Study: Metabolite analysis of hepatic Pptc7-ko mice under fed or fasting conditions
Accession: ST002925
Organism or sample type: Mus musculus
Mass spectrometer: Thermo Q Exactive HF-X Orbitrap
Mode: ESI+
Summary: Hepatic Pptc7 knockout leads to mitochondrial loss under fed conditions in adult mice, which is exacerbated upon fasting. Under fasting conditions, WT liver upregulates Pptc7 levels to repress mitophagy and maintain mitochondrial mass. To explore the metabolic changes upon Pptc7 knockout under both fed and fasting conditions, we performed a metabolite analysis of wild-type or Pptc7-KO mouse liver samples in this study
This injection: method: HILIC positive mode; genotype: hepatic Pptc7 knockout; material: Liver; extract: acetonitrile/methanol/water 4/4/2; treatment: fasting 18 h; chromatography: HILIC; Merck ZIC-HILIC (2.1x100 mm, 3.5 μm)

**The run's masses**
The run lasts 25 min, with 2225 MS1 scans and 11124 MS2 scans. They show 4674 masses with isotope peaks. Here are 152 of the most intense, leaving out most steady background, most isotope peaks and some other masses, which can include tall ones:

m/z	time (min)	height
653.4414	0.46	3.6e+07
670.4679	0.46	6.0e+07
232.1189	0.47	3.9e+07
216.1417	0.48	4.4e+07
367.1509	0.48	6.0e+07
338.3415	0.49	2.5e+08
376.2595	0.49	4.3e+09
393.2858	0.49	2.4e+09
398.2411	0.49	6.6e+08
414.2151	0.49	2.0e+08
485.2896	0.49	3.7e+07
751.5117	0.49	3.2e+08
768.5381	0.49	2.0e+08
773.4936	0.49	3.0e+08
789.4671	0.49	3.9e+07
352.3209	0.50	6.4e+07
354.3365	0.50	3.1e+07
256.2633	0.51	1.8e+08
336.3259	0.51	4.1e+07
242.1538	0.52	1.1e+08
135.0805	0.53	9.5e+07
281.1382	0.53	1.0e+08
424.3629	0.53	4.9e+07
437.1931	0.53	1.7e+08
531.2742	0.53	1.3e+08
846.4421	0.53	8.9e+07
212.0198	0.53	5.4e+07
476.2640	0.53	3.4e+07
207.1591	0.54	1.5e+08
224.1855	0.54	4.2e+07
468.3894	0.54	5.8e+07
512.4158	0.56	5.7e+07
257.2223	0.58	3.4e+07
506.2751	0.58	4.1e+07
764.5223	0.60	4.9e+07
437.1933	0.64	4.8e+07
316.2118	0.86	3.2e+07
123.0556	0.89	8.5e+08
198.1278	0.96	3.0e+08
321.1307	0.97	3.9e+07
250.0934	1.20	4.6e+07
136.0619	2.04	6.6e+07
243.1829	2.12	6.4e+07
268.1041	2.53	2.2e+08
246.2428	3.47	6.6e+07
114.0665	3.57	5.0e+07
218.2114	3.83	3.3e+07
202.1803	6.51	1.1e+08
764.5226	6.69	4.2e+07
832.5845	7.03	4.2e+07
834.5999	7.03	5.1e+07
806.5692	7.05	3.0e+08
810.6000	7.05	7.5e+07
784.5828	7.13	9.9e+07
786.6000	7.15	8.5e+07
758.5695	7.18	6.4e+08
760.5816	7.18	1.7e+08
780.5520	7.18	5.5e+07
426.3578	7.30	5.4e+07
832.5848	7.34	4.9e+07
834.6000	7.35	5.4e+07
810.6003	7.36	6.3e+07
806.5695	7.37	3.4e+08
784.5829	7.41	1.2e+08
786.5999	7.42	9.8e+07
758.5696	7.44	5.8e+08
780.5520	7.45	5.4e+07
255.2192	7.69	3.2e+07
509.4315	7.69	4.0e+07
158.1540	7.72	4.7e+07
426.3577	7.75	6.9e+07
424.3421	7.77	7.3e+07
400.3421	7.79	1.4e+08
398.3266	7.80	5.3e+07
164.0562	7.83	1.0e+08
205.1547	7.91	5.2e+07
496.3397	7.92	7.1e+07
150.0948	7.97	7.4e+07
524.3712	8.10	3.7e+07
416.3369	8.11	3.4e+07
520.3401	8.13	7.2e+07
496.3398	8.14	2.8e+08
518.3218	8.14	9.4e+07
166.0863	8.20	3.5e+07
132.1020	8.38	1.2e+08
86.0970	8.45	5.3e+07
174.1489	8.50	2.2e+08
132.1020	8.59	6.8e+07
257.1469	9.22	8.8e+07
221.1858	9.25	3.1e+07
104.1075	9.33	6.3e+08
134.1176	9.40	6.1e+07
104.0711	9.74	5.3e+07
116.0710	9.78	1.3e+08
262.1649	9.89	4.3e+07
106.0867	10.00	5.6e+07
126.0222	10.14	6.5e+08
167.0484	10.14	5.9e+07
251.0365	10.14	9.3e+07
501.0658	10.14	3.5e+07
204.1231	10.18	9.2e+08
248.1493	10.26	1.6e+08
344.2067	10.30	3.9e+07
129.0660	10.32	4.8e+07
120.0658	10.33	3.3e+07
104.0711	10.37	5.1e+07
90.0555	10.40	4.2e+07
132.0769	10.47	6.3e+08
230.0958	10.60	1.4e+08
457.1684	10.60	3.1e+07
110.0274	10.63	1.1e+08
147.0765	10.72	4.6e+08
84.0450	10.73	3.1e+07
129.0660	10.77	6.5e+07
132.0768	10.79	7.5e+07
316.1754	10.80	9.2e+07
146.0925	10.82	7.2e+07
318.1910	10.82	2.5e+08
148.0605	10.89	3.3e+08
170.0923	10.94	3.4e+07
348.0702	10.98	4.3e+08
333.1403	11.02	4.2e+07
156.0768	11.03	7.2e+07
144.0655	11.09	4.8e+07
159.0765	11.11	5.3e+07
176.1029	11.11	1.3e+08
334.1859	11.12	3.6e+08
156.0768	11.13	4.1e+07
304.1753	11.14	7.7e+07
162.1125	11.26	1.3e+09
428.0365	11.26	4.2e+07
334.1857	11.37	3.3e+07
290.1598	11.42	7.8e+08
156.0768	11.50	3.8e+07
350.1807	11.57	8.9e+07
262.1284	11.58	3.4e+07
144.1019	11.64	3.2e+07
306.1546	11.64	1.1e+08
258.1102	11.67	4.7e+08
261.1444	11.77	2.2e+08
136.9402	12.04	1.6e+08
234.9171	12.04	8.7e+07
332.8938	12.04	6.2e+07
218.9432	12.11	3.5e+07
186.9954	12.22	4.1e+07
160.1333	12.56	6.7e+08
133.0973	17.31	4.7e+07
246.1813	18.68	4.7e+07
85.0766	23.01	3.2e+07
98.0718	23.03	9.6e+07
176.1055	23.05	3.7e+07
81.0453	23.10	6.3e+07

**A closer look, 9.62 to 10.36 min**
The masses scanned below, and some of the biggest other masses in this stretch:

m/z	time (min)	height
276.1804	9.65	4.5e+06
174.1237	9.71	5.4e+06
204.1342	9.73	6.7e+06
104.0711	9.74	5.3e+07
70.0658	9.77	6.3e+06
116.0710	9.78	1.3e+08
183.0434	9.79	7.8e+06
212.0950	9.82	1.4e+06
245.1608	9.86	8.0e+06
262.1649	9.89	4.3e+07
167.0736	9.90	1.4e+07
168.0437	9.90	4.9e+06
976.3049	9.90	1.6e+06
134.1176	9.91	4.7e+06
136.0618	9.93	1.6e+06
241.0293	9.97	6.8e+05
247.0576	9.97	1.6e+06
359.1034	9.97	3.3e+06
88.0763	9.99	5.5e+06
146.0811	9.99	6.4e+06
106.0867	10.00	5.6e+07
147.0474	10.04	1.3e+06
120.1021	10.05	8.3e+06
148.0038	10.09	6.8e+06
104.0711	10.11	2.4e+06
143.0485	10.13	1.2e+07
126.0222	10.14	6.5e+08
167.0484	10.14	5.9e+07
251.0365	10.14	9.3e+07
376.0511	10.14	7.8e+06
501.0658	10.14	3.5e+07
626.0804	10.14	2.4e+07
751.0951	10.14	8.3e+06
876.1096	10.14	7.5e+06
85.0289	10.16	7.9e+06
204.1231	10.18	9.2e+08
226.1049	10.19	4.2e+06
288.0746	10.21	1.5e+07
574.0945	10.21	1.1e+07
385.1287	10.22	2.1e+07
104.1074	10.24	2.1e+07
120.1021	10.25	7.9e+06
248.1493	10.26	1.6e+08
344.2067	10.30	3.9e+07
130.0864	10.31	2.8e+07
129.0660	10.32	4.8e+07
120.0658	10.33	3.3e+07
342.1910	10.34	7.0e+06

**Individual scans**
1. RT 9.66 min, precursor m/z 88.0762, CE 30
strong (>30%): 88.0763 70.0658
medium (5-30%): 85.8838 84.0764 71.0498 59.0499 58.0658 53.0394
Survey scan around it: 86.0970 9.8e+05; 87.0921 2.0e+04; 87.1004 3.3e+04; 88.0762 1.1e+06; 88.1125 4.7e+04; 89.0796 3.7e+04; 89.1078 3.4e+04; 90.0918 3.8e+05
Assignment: Ion C4H10NO+, likely [M+H]+ of C4H9NO; structure open.
Possible structures for C4H9NO [M+H]+ (probability):
- 3-aminobut-3-en-2-ol, C=C(N)C(C)O 0.12
- 1-aminobut-3-en-1-ol, C=CCC(N)O 0.04
- 2-methylazetidin-2-ol, CC1(O)CCN1 0.04
- something else 0.80
Peaks:
- m/z 88.0763 C4H10NO+ (precursor)
- m/z 71.0498 C4H7O+ loss of NH3
- m/z 70.0658 C4H8N+ loss of H2O
- m/z 59.0499 C3H7O+ loss of CH3N
- m/z 58.0658 C3H8N+ loss of CH2O
- m/z 53.0394 C4H5+ loss of H2O + NH3

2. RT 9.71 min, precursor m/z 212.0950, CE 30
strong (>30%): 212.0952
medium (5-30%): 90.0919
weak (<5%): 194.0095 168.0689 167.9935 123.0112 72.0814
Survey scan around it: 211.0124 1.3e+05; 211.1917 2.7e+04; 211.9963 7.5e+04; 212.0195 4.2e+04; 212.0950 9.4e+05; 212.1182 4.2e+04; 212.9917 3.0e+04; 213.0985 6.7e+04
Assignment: The ion is C7H18NO4S+. Class: Organic sulfonic acids and derivatives.
Peaks:
- m/z 212.0952 C7H18NO4S+ (precursor)
- m/z 168.0689 C5H14NO3S+ loss of C2H4O
- m/z 123.0112 C3H7O3S+ loss of C4H11NO
- m/z 90.0919 C4H12NO+ loss of C3H6O3S
- m/z 72.0814 C4H10N+ loss of C3H8O4S

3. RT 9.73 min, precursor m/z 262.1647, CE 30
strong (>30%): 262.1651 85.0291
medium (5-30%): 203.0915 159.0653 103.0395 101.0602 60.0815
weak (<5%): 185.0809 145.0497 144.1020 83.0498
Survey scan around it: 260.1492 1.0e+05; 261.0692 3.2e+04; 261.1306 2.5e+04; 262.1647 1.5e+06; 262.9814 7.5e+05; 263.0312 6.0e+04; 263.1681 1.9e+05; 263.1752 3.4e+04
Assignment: acylcarnitine; CAR 5:0;O; C12H23NO5; [M+H]+.
Peaks:
- m/z 262.1651 C12H24NO5+ (precursor)
- m/z 203.0915 C9H15O5+ loss of C3H9N
- m/z 159.0653 C7H11O4+ loss of C5H13NO
- m/z 144.1020 C7H14NO2+ loss of C5H10O3
- m/z 103.0395 C4H7O3+ loss of C8H17NO2
- m/z 101.0602 C5H9O2+ loss of C7H15NO3
- m/z 85.0291 C4H5O2+ loss of C8H19NO3
- m/z 60.0815 C3H10N+

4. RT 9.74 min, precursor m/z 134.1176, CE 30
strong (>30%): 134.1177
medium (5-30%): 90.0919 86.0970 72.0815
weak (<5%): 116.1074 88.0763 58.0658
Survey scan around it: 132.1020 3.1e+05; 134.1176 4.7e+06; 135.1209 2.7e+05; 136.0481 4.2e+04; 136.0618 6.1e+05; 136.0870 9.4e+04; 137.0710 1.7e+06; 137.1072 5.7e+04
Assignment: The ion is C6H16NO2+. Class: Organonitrogen compounds.
Peaks:
- m/z 134.1177 C6H16NO2+ (precursor)
- m/z 90.0919 C4H12NO+ loss of C2H4O
- m/z 88.0763 C4H10NO+ loss of C2H6O
- m/z 86.0970 C5H12N+ loss of CH4O2
- m/z 72.0815 C4H10N+ loss of C2H6O2
- m/z 58.0658 C3H8N+ loss of C3H8O2

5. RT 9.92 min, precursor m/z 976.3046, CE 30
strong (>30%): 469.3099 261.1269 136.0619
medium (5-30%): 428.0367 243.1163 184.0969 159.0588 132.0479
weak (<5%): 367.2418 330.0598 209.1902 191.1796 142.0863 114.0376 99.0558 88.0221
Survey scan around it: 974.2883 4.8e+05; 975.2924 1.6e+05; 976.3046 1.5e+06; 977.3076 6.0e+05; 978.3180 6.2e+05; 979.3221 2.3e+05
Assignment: Ion C35H61N7O17P3S+, likely [M+H]+ of C35H60N7O17P3S; structure open. Class: Fatty Acyls.
Peaks:
- m/z 191.1796 C14H23+
- m/z 159.0588 C6H11N2OS+
- m/z 132.0479 C5H10NOS+

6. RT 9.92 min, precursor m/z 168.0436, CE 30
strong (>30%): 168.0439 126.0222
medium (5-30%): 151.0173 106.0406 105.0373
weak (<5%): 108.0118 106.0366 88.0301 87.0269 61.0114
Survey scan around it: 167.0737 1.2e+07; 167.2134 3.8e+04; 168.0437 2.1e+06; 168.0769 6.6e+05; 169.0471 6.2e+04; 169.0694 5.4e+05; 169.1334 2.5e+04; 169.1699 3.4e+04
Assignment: Likely 2-carbamimidamidoethanesulfonic acid, N=C(N)NCCS(=O)(=O)O (C3H9N3O3S, [M+H]+).
Possible structures for C3H9N3O3S [M+H]+ (probability):
- 2-carbamimidamidoethanesulfonic acid, N=C(N)NCCS(=O)(=O)O 0.79
- something else 0.21
Peaks:
- m/z 168.0439 C3H10N3O3S+ (precursor)
- m/z 151.0173 C3H7N2O3S+ loss of NH3
- m/z 126.0222 C2H8NO3S+ loss of CH2N2
- m/z 108.0118 C2H6NO2S+ loss of CH4N2O

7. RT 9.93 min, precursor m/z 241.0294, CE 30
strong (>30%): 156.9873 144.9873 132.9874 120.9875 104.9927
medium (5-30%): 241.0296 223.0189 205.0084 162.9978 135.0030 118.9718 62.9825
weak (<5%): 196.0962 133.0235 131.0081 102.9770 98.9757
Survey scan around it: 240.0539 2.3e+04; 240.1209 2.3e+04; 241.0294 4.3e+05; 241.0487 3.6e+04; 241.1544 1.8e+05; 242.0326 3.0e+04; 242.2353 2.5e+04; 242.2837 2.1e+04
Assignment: Precursor loses H2O to 223.0189, 2 H2O to 205.0084. Tentative formulas, best first: C7H14O5PS+, score 0.18. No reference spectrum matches.

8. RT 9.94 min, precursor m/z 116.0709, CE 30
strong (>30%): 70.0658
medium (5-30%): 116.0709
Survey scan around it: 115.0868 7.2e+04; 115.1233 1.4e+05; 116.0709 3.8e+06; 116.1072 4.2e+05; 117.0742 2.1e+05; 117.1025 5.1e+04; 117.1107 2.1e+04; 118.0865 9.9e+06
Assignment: Likely Proline, O=C(O)C1CCCN1 (C5H9NO2, [M+H]+). Class: Carboxylic acids and derivatives.
Possible structures for C5H9NO2 [M+H]+ (probability):
- Proline, O=C(O)C1CCCN1 0.75
- something else 0.25
Peaks:
- m/z 116.0709 C5H10NO2+ (precursor)
- m/z 70.0658 C4H8N+ pyrrolinium (proline/pyrrolidine immonium)

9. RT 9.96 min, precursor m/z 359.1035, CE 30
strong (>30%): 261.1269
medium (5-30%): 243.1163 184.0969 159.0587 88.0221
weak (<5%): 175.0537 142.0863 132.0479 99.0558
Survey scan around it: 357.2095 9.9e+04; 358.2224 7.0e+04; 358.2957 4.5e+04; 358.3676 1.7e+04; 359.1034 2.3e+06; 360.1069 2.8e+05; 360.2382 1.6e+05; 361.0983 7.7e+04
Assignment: Likely Phosphopantetheine, CC(C)(COP(=O)(O)O)C(O)C(=O)NCCC(=O)NCCS (C11H23N2O7PS, [M+H]+). Class: Organic phosphoric acids and derivatives.
Possible structures for C11H23N2O7PS [M+H]+ (probability):
- Phosphopantetheine, CC(C)(COP(=O)(O)O)C(O)C(=O)NCCC(=O)NCCS 0.80
- something else 0.20
Peaks:
- m/z 261.1269 C11H21N2O3S+ (piece *CC(C)(C)C(O)C(=O)NCCC(=O)NCCS)
- m/z 184.0969 C9H14NO3+
- m/z 175.0537 C6H11N2O2S+ (piece *C(=O)NCCC(=O)NCCS)
- m/z 159.0587 C6H11N2OS+
- m/z 132.0479 C5H10NOS+ (piece *CCC(=O)NCCS)
- m/z 88.0221 C3H6NS+

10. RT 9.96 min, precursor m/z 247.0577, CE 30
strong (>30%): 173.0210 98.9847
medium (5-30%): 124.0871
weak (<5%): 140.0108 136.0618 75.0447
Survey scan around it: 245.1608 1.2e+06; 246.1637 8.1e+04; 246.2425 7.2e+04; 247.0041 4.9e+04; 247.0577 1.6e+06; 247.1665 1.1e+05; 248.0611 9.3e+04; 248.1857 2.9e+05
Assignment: Likely glycero-3-phospho-(1'-glycerol), O=P(O)(OCC(O)CO)OCC(O)CO (C6H15O8P, [M+H]+).
Possible structures for C6H15O8P [M+H]+ (probability):
- glycero-3-phospho-(1'-glycerol), O=P(O)(OCC(O)CO)OCC(O)CO 0.72
- O=P(O)(OCC(O)CO)OC(CO)CO 0.04
- something else 0.24
Peaks:
- m/z 173.0210 C3H10O6P+ loss of C3H6O2
- m/z 98.9847 H4O4P+ loss of C6H12O4

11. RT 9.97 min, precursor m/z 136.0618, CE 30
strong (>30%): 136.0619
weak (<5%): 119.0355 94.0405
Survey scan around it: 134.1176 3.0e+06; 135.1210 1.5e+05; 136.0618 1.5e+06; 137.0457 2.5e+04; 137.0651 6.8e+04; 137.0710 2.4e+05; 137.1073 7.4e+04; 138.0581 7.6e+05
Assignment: The ion is C5H6N5+. May be an in-source fragment.
Peaks:
- m/z 136.0619 C5H6N5+ (precursor)
- m/z 119.0355 C5H3N4+ loss of NH3
- m/z 94.0405 C4H4N3+ loss of CH2N2

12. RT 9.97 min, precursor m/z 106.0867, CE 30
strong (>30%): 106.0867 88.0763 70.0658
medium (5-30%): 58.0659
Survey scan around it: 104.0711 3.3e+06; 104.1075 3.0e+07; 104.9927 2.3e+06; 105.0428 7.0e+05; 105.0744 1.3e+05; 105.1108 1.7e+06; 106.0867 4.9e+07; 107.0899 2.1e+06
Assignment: Likely Diethanolamine, OCCNCCO or a close isomer (C4H11NO2, [M+H]+).
Possible structures for C4H11NO2 [M+H]+ (probability):
- Diethanolamine, OCCNCCO 0.46
- something else 0.54
Peaks:
- m/z 106.0867 C4H12NO2+ (precursor)
- m/z 88.0763 C4H10NO+ loss of H2O
- m/z 70.0658 C4H8N+ loss of 2 H2O
- m/z 58.0659 C3H8N+ loss of CH4O2

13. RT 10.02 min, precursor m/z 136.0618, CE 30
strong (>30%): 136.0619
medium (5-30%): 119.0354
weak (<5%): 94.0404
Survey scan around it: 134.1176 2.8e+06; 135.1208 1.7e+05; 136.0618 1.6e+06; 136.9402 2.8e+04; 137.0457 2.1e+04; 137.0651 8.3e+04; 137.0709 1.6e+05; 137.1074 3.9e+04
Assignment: The ion is C5H6N5+.
Peaks:
- m/z 136.0619 C5H6N5+ (precursor)
- m/z 119.0354 C5H3N4+ loss of NH3
- m/z 94.0404 C4H4N3+ loss of CH2N2

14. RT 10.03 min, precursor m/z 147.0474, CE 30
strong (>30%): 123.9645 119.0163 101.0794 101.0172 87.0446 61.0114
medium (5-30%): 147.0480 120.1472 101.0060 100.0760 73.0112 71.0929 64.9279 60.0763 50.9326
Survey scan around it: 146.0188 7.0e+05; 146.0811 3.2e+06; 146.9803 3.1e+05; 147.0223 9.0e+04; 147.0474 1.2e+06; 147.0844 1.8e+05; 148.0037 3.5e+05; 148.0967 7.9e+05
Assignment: Best ion formula, uncertain: C6H11O2S+.
Peaks:
- m/z 147.0480 C6H11O2S+ (precursor)
- m/z 119.0163 C4H7O2S+ loss of C2H4
- m/z 101.0060 C4H5OS+ loss of C2H6O
- m/z 87.0446 C4H7O2+ loss of C2H4S
- m/z 73.0112 C3H5S+ loss of C3H6O2
- m/z 61.0114 C2H5S+ loss of C4H6O2

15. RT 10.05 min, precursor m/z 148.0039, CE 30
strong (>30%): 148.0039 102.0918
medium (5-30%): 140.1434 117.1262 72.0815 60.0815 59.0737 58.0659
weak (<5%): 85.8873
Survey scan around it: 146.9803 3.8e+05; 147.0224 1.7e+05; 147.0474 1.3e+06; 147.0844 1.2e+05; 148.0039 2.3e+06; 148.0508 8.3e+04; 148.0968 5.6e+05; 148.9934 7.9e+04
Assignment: Best ion formula, uncertain: C2H7NNaO3S+.

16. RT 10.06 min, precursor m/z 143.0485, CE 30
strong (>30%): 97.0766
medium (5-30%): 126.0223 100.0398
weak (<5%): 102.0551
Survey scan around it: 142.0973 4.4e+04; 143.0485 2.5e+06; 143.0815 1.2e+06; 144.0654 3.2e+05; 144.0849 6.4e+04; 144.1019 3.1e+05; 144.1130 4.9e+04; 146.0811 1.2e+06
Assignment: The ion is C2H11N2O3S+. A better scan would help confirm this. Some main peaks are unassigned, so the spectrum may be mixed.

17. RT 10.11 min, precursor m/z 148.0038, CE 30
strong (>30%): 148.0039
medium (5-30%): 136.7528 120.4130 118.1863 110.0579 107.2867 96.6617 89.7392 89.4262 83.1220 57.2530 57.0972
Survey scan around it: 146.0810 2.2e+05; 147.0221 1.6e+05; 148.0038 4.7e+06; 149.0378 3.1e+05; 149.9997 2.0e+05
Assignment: Best ion formula, uncertain: C2H7NNaO3S+. A better scan would help confirm this.

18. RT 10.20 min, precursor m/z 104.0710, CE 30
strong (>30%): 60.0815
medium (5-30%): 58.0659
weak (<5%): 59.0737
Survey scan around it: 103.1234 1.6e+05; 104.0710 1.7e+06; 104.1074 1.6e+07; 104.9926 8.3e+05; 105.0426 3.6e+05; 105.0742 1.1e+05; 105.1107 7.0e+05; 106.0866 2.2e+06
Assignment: Ion C4H10NO2+, likely [M+H]+ of C4H9NO2; structure open. The spectrum may be mixed.
Peaks:
- m/z 60.0815 C3H10N+ loss of CO2
- m/z 58.0659 C3H8N+ loss of CH2O2

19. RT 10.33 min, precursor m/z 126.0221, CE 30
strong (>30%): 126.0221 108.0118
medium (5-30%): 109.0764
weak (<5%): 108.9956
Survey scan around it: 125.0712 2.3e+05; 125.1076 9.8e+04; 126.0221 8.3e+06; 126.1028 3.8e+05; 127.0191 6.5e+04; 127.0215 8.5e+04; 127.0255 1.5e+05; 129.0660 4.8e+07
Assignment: Taurine, NCCS(=O)(=O)O; C2H7NO3S, [M+H]+. No standard was run. Class: Organic sulfonic acids and derivatives.
Possible structures for C2H7NO3S [M+H]+ (probability):
- Taurine, NCCS(=O)(=O)O 0.94
- something else 0.06
Peaks:
- m/z 126.0221 C2H8NO3S+ (precursor)
- m/z 108.9956 C2H5O3S+ loss of NH3
- m/z 108.0118 C2H6NO2S+ loss of H2O

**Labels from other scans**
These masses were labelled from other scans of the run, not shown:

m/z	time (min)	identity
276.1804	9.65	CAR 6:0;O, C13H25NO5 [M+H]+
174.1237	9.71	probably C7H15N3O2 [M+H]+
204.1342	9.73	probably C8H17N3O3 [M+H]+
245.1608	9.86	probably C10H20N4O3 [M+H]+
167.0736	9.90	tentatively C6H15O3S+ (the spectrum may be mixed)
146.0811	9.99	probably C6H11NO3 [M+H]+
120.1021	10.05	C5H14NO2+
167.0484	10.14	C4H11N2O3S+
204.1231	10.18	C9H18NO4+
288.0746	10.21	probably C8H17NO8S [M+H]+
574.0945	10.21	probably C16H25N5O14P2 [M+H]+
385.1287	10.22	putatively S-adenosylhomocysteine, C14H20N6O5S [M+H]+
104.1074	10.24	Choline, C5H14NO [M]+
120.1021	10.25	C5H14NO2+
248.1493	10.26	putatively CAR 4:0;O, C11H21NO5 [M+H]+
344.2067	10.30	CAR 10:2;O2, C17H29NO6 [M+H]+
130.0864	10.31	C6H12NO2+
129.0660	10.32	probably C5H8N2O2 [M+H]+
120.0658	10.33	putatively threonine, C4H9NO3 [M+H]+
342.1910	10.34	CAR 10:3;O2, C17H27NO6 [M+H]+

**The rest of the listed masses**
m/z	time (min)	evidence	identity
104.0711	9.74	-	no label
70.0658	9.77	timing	probably an in-source fragment of the molecule that gives 116.0710 (likely Proline)
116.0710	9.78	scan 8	likely Proline, C5H9NO2 [M+H]+
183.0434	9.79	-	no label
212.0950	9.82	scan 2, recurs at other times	C7H18NO4S+ (perhaps background, or a peak's tail)
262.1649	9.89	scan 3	CAR 5:0;O, C12H23NO5 [M+H]+
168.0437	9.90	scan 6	likely 2-carbamimidamidoethanesulfonic acid, C3H9N3O3S [M+H]+
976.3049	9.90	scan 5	probably C35H60N7O17P3S [M+H]+
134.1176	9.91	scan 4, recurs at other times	C6H16NO2+ (perhaps background, or a peak's tail)
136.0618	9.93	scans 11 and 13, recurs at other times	C5H6N5+ (perhaps background, or a peak's tail)
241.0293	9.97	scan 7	no label
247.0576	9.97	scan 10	likely glycero-3-phospho-(1'-glycerol), C6H15O8P [M+H]+
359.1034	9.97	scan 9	likely Phosphopantetheine, C11H23N2O7PS [M+H]+
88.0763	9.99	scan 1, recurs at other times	probably C4H9NO [M+H]+ (perhaps background, or a peak's tail)
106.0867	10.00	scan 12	likely Diethanolamine or an isomer, C4H11NO2 [M+H]+, usually a lab contaminant
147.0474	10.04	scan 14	tentatively C6H11O2S+
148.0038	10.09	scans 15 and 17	tentatively C2H7NNaO3S+
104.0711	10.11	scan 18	probably C4H9NO2 [M+H]+ (the spectrum may be mixed)
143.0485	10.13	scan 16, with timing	probably [M+NH4]+ of the molecule that gives 126.0222 (Taurine)
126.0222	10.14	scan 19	Taurine, C2H7NO3S [M+H]+
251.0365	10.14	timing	probably [2M+H]+ of the molecule that gives 126.0222 (Taurine)
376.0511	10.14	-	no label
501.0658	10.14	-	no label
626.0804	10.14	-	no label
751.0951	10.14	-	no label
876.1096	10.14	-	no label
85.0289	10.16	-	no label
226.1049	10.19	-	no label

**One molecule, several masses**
- At 9.78 min, 2 masses probably come from one molecule, likely Proline (C5H9NO2): 116.0710 [M+H]+ and 70.0658 fragment.
- At 10.14 min, 3 masses probably come from one molecule, Taurine (C2H7NO3S): 126.0222 [M+H]+, 143.0485 [M+NH4]+ and 251.0365 [2M+H]+.